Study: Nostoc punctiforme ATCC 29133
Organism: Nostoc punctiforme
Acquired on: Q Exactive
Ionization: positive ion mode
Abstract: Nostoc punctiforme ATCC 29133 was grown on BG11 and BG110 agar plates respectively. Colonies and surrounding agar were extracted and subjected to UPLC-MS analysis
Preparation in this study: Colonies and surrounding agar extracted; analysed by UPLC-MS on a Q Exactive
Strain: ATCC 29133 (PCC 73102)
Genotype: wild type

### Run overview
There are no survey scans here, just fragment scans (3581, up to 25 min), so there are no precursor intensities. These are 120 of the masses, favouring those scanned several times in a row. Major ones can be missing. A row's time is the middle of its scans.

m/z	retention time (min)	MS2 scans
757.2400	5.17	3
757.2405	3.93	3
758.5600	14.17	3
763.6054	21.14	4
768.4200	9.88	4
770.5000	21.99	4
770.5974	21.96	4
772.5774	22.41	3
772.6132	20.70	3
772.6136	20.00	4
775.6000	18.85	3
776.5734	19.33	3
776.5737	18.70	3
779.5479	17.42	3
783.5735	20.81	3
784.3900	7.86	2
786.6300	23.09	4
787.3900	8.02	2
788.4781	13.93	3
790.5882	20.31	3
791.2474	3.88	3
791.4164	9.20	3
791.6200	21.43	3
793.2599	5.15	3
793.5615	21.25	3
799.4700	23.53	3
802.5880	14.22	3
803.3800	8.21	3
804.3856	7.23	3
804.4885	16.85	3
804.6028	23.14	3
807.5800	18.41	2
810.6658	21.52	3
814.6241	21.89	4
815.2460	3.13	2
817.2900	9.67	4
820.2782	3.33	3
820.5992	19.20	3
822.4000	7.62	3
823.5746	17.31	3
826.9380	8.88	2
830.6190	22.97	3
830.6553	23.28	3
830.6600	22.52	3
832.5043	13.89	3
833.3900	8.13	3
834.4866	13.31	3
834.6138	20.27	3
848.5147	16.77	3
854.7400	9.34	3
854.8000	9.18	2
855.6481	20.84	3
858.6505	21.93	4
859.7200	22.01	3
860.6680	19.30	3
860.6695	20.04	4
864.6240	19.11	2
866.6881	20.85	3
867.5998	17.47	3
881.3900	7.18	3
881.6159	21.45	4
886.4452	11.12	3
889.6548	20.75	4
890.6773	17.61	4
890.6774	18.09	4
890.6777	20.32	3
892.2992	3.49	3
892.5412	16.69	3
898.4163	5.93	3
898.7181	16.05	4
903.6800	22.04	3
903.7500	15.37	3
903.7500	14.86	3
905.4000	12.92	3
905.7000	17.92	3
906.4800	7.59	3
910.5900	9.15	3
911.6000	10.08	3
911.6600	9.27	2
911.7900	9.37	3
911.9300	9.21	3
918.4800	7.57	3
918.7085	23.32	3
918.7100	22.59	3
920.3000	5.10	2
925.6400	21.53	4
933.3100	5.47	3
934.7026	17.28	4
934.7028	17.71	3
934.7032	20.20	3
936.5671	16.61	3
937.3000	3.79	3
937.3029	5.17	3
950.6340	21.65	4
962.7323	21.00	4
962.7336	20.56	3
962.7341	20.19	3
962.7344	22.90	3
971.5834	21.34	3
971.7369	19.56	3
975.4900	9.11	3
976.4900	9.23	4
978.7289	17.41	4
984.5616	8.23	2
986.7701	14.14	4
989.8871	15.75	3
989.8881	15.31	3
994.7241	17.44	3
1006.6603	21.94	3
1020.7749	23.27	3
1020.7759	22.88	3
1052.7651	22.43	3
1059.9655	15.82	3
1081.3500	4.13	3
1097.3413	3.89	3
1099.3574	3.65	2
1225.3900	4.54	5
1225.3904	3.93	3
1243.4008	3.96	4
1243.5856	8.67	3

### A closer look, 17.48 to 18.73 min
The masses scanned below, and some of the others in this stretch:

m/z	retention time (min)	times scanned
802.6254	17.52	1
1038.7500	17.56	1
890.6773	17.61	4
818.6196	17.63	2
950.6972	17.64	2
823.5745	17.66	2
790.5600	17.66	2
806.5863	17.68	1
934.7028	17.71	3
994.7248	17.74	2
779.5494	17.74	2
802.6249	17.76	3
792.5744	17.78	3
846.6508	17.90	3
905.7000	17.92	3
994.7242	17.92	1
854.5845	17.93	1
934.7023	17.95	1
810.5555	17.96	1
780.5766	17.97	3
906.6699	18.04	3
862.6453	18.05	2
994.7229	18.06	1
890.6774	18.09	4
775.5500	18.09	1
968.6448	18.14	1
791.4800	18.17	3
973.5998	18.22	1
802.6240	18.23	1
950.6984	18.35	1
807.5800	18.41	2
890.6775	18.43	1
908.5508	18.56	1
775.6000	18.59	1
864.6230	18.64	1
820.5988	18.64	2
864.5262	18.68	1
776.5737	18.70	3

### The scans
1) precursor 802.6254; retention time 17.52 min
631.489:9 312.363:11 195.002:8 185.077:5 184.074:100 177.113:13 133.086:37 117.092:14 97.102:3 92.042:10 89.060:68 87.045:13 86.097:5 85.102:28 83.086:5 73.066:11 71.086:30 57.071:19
Fragments are those of a phosphatidylcholine. Mass fits PC 37:1, C45H88NO8P, as [M+H]+.
Annotated peaks:
  m/z 312.363 C21H46N+
  m/z 184.074 C5H15NO4P+
  m/z 117.092 C6H13O2+
  m/z 87.045 C4H7O2+
  m/z 86.097 C5H12N+
  m/z 85.102 C6H13+
  m/z 83.086 C6H11+
  m/z 73.066 C4H9O+
  m/z 71.086 C5H11+
  m/z 57.071 C4H9+

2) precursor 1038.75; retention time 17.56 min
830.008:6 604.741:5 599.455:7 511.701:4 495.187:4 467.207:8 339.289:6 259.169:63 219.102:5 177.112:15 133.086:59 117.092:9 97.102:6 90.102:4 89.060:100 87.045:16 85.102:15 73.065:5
Low-mass fragments fit 133.086 C6H13O3+, 117.092 C6H13O2+, 97.102 C7H13+, 89.060 C4H9O2+, 87.045 C4H7O2+, 85.102 C6H13+, 73.065 C4H9O+. Often a marker: 133.086 (polyethylene glycol unit), 89.060 (polyethylene glycol unit); isomers are possible.

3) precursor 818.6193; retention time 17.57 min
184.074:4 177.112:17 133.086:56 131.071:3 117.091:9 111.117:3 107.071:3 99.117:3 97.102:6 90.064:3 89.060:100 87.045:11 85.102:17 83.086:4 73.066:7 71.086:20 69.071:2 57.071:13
Low-mass fragments fit 133.086 C6H13O3+, 117.091 C6H13O2+, 97.102 C7H13+, 89.060 C4H9O2+, 87.045 C4H7O2+, 85.102 C6H13+, 73.066 C4H9O+, 71.086 C5H11+. Often a marker: 133.086 (polyethylene glycol unit), 89.060 (polyethylene glycol unit); isomers are possible.

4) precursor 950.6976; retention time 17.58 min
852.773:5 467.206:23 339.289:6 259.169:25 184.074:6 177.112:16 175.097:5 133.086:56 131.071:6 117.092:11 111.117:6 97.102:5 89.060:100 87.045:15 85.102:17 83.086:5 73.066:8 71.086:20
Low-mass fragments fit 133.086 C6H13O3+, 131.071 C6H11O3+, 117.092 C6H13O2+, 111.117 C8H15+, 97.102 C7H13+, 89.060 C4H9O2+, 87.045 C4H7O2+, 85.102 C6H13+, 83.086 C6H11+, 73.066 C4H9O+, 71.086 C5H11+. Often a marker: 133.086 (polyethylene glycol unit), 89.060 (polyethylene glycol unit); isomers are possible.

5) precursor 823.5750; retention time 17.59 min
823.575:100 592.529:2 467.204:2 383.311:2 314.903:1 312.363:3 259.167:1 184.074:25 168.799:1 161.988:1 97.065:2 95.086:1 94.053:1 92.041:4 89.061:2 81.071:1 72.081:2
Low-mass fragments fit 97.065 C6H9O+, 89.061 C4H9O2+, 81.071 C6H9+, 72.081 C4H10N+.

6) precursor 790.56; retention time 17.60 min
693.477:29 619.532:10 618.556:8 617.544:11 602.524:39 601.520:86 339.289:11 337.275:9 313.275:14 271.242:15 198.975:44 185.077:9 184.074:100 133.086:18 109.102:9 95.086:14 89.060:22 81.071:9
Formula only (level 4): ion C42H81NO10P+; adduct uncertain.
Annotated peaks:
  m/z 693.477 C39H68NO7P+•
  m/z 619.532 C39H71O5+
  m/z 601.520 C39H69O4+
  m/z 339.289 C21H39O3+
  m/z 337.275 C21H37O3+
  m/z 313.275 C19H37O3+
  m/z 271.242 C20H31+
  m/z 184.074 C5H15NO4P+
  m/z 109.102 C8H13+
  m/z 95.086 C7H11+
  m/z 81.071 C6H9+

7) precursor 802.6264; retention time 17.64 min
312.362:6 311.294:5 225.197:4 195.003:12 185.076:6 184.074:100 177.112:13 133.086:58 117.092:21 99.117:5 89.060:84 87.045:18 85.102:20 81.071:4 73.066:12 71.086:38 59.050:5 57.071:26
phosphatidylcholine; PC 37:1; C45H88NO8P; [M+H]+.
Annotated peaks:
  m/z 184.074 C5H15NO4P+
  m/z 117.092 C6H13O2+
  m/z 99.117 C7H15+
  m/z 87.045 C4H7O2+
  m/z 85.102 C6H13+
  m/z 73.066 C4H9O+
  m/z 71.086 C5H11+
  m/z 59.050 C3H7O+
  m/z 57.071 C4H9+

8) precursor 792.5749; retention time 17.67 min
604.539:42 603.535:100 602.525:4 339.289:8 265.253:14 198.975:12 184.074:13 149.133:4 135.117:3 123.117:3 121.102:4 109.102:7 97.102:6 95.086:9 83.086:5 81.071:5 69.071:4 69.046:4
Lipid: PG 36:2 (C42H79O10P, [M+NH4]+). Only the total of carbons and double bonds is known.
Annotated peaks:
  m/z 603.535 C39H71O4+
  m/z 339.289 C21H39O3+
  m/z 265.253 C18H33O+
  m/z 121.102 C9H13+
  m/z 109.102 C8H13+
  m/z 97.102 C7H13+
  m/z 95.086 C7H11+
  m/z 83.086 C6H11+
  m/z 81.071 C6H9+

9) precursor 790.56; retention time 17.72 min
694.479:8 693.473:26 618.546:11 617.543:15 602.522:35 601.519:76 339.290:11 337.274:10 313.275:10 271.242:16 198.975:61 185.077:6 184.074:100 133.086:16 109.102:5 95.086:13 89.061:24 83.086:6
Level 4: C42H81NO10P+.
Annotated peaks:
  m/z 693.473 C36H70O10P+ loss of C6H11N
  m/z 618.546 C39H72NO4+
  m/z 601.519 C39H69O4+
  m/z 339.290 C21H39O3+
  m/z 337.274 C21H37O3+
  m/z 313.275 C19H37O3+
  m/z 271.242 C20H31+
  m/z 184.074 C5H15NO4P+
  m/z 109.102 C8H13+
  m/z 95.086 C7H11+
  m/z 83.086 C6H11+

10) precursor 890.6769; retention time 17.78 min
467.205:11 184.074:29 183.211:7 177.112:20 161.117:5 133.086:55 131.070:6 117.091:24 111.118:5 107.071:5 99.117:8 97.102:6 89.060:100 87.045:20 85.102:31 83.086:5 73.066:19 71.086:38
Low-mass fragments fit 133.086 C6H13O3+, 117.091 C6H13O2+, 111.118 C8H15+, 99.117 C7H15+, 97.102 C7H13+, 89.060 C4H9O2+, 87.045 C4H7O2+, 85.102 C6H13+, 83.086 C6H11+, 73.066 C4H9O+, 71.086 C5H11+. Often a marker: 133.086 (polyethylene glycol unit), 89.060 (polyethylene glycol unit); isomers are possible.

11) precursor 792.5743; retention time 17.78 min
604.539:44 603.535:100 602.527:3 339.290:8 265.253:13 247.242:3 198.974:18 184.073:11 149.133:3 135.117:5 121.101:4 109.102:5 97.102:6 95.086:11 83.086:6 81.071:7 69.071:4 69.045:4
phosphatidylglycerol (or its isomer BMP); PG 36:2; C42H79O10P; [M+NH4]+.
Annotated peaks:
  m/z 603.535 C39H71O4+
  m/z 339.290 C21H39O3+
  m/z 265.253 C18H33O+
  m/z 135.117 C10H15+
  m/z 109.102 C8H13+
  m/z 97.102 C7H13+
  m/z 95.086 C7H11+
  m/z 83.086 C6H11+
  m/z 81.071 C6H9+
  m/z 69.071 C5H9+

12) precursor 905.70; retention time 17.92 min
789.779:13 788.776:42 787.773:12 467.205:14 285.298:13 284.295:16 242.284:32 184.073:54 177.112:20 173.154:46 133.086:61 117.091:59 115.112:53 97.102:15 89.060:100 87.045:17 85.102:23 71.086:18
Low-mass fragments fit 133.086 C6H13O3+, 117.091 C6H13O2+, 115.112 C7H15O+, 97.102 C7H13+, 89.060 C4H9O2+, 87.045 C4H7O2+, 85.102 C6H13+, 71.086 C5H11+. Often a marker: 133.086 (polyethylene glycol unit), 89.060 (polyethylene glycol unit); isomers are possible.

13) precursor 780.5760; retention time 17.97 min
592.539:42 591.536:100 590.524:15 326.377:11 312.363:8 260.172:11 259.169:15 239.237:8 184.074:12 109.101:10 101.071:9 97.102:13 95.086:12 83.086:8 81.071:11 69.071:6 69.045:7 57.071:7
Fragments are those of a phosphatidylglycerol (or its isomer BMP). Mass fits PG 35:1, C41H79O10P, as [M+NH4]+.
Annotated peaks:
  m/z 591.536 C38H71O4+
  m/z 326.377 C22H48N+
  m/z 312.363 C21H46N+
  m/z 239.237 C16H31O+
  m/z 109.101 C8H13+
  m/z 97.102 C7H13+
  m/z 95.086 C7H11+
  m/z 83.086 C6H11+
  m/z 81.071 C6H9+
  m/z 69.071 C5H9+
  m/z 57.071 C4H9+

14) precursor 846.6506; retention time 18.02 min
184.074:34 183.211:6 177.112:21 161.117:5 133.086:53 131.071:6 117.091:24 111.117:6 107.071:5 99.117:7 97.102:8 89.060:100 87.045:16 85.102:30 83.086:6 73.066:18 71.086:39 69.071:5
Low-mass fragments fit 133.086 C6H13O3+, 131.071 C6H11O3+, 117.091 C6H13O2+, 111.117 C8H15+, 107.071 C4H11O3+, 99.117 C7H15+, 97.102 C7H13+, 89.060 C4H9O2+, 87.045 C4H7O2+, 85.102 C6H13+, 83.086 C6H11+, 73.066 C4H9O+, 71.086 C5H11+. Often a marker: 133.086 (polyethylene glycol unit), 89.060 (polyethylene glycol unit); isomers are possible.

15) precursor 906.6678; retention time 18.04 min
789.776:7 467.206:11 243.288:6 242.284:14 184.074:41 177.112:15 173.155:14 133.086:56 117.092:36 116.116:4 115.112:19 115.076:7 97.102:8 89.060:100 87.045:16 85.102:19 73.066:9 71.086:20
Low-mass fragments fit 173.155 C10H21O2+, 133.086 C6H13O3+, 117.092 C6H13O2+, 115.112 C7H15O+, 115.076 C6H11O2+, 97.102 C7H13+, 89.060 C4H9O2+, 87.045 C4H7O2+, 85.102 C6H13+, 73.066 C4H9O+, 71.086 C5H11+. Often a marker: 133.086 (polyethylene glycol unit), 89.060 (polyethylene glycol unit); isomers are possible.

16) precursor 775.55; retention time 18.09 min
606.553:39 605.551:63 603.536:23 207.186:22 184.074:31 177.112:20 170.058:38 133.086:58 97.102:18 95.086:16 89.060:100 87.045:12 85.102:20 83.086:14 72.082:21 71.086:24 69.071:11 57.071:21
Low-mass fragments fit 133.086 C6H13O3+, 97.102 C7H13+, 95.086 C7H11+, 89.060 C4H9O2+, 87.045 C4H7O2+, 85.102 C6H13+, 83.086 C6H11+, 72.082 C4H10N+, 71.086 C5H11+, 69.071 C5H9+. Often a marker: 133.086 (polyethylene glycol unit), 89.060 (polyethylene glycol unit); isomers are possible.

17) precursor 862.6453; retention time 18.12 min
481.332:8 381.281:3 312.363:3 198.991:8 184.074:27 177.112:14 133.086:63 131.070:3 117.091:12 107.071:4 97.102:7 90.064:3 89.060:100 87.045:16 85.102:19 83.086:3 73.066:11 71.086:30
Low-mass fragments fit 133.086 C6H13O3+, 117.091 C6H13O2+, 97.102 C7H13+, 89.060 C4H9O2+, 87.045 C4H7O2+, 85.102 C6H13+, 73.066 C4H9O+, 71.086 C5H11+. Often a marker: 133.086 (polyethylene glycol unit), 89.060 (polyethylene glycol unit); isomers are possible.

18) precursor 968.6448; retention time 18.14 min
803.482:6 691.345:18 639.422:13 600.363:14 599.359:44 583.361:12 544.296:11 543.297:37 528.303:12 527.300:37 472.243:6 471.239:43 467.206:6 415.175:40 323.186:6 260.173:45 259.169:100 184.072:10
No annotation.

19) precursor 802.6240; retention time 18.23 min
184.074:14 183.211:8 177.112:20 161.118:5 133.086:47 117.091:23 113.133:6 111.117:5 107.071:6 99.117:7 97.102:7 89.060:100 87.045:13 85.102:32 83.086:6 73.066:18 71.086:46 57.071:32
Low-mass fragments fit 161.118 C8H17O3+, 133.086 C6H13O3+, 117.091 C6H13O2+, 113.133 C8H17+, 111.117 C8H15+, 107.071 C4H11O3+, 99.117 C7H15+, 97.102 C7H13+, 89.060 C4H9O2+, 87.045 C4H7O2+, 85.102 C6H13+, 83.086 C6H11+, 73.066 C4H9O+, 71.086 C5H11+. Often a marker: 133.086 (polyethylene glycol unit), 89.060 (polyethylene glycol unit); isomers are possible.

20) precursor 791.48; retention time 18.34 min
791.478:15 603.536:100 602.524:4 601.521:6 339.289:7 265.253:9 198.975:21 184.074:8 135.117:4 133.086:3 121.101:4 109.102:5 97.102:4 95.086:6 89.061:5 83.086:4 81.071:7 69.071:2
Low-mass fragments fit 109.102 C8H13+, 95.086 C7H11+, 89.061 C4H9O2+, 81.071 C6H9+.

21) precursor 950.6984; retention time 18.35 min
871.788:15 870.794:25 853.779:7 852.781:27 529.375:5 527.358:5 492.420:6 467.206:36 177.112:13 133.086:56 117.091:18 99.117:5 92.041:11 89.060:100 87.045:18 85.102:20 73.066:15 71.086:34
Low-mass fragments fit 133.086 C6H13O3+, 117.091 C6H13O2+, 99.117 C7H15+, 89.060 C4H9O2+, 87.045 C4H7O2+, 85.102 C6H13+, 73.066 C4H9O+, 71.086 C5H11+. Often a marker: 133.086 (polyethylene glycol unit), 89.060 (polyethylene glycol unit); isomers are possible.

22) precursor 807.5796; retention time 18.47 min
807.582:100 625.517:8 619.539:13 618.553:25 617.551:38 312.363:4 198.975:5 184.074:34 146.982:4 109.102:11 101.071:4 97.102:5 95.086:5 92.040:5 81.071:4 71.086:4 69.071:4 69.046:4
Low-mass fragments fit 109.102 C8H13+, 101.071 C4H9N2O+, 97.102 C7H13+, 95.086 C7H11+, 81.071 C6H9+, 71.086 C5H11+, 69.071 C5H9+, 69.046 C3H5N2+.

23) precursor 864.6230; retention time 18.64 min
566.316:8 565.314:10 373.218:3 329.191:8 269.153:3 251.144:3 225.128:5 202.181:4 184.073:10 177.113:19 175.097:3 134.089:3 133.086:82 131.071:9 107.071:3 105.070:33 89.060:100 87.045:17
Low-mass fragments fit 133.086 C6H13O3+, 131.071 C6H11O3+, 105.070 C8H9+, 89.060 C4H9O2+, 87.045 C4H7O2+. Often a marker: 133.086 (polyethylene glycol unit), 89.060 (polyethylene glycol unit); isomers are possible.

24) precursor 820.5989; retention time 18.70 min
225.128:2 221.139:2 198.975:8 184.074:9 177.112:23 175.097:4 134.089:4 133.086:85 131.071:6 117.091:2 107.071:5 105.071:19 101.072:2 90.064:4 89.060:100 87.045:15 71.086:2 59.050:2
Low-mass fragments fit 133.086 C6H13O3+, 131.071 C6H11O3+, 105.071 C8H9+, 89.060 C4H9O2+, 87.045 C4H7O2+. Often a marker: 133.086 (polyethylene glycol unit), 89.060 (polyethylene glycol unit); isomers are possible.

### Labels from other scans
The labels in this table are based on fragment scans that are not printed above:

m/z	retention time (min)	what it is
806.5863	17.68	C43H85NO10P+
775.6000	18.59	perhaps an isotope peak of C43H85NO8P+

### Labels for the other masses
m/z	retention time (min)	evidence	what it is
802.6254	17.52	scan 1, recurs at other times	PC 37:1, C45H88NO8P [M+H]+ (perhaps background, or a peak's tail)
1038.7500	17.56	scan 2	unassigned
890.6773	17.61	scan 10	unassigned
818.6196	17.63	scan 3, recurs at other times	unassigned (perhaps background, or a peak's tail)
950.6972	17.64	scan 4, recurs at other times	unassigned (perhaps background, or a peak's tail)
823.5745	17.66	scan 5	unassigned
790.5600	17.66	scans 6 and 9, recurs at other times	C42H81NO10P+ (perhaps background, or a peak's tail)
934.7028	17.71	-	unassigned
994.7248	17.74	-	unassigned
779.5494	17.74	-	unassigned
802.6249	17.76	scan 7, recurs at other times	PC 37:1, C45H88NO8P [M+H]+ (perhaps background, or a peak's tail)
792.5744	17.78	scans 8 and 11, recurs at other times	PG 36:2 or its isomer BMP, C42H79O10P [M+NH4]+ (perhaps background, or a peak's tail)
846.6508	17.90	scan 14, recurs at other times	unassigned (perhaps background, or a peak's tail)
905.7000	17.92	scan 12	unassigned
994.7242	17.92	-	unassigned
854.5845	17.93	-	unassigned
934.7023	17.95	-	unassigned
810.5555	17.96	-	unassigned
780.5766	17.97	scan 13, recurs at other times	PG 35:1 or its isomer BMP, C41H79O10P [M+NH4]+ (perhaps background, or a peak's tail)
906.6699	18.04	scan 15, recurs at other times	unassigned (perhaps background, or a peak's tail)
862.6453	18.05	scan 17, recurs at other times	unassigned (perhaps background, or a peak's tail)
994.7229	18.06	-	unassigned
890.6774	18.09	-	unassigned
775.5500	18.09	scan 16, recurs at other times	unassigned (perhaps background, or a peak's tail)
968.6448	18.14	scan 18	unassigned
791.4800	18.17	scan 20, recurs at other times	unassigned (perhaps background, or a peak's tail)
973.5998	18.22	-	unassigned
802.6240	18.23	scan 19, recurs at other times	unassigned (perhaps background, or a peak's tail)
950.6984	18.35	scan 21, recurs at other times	unassigned (perhaps background, or a peak's tail)
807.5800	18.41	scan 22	unassigned
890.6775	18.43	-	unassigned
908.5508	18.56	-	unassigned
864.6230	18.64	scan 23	unassigned
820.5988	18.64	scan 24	unassigned
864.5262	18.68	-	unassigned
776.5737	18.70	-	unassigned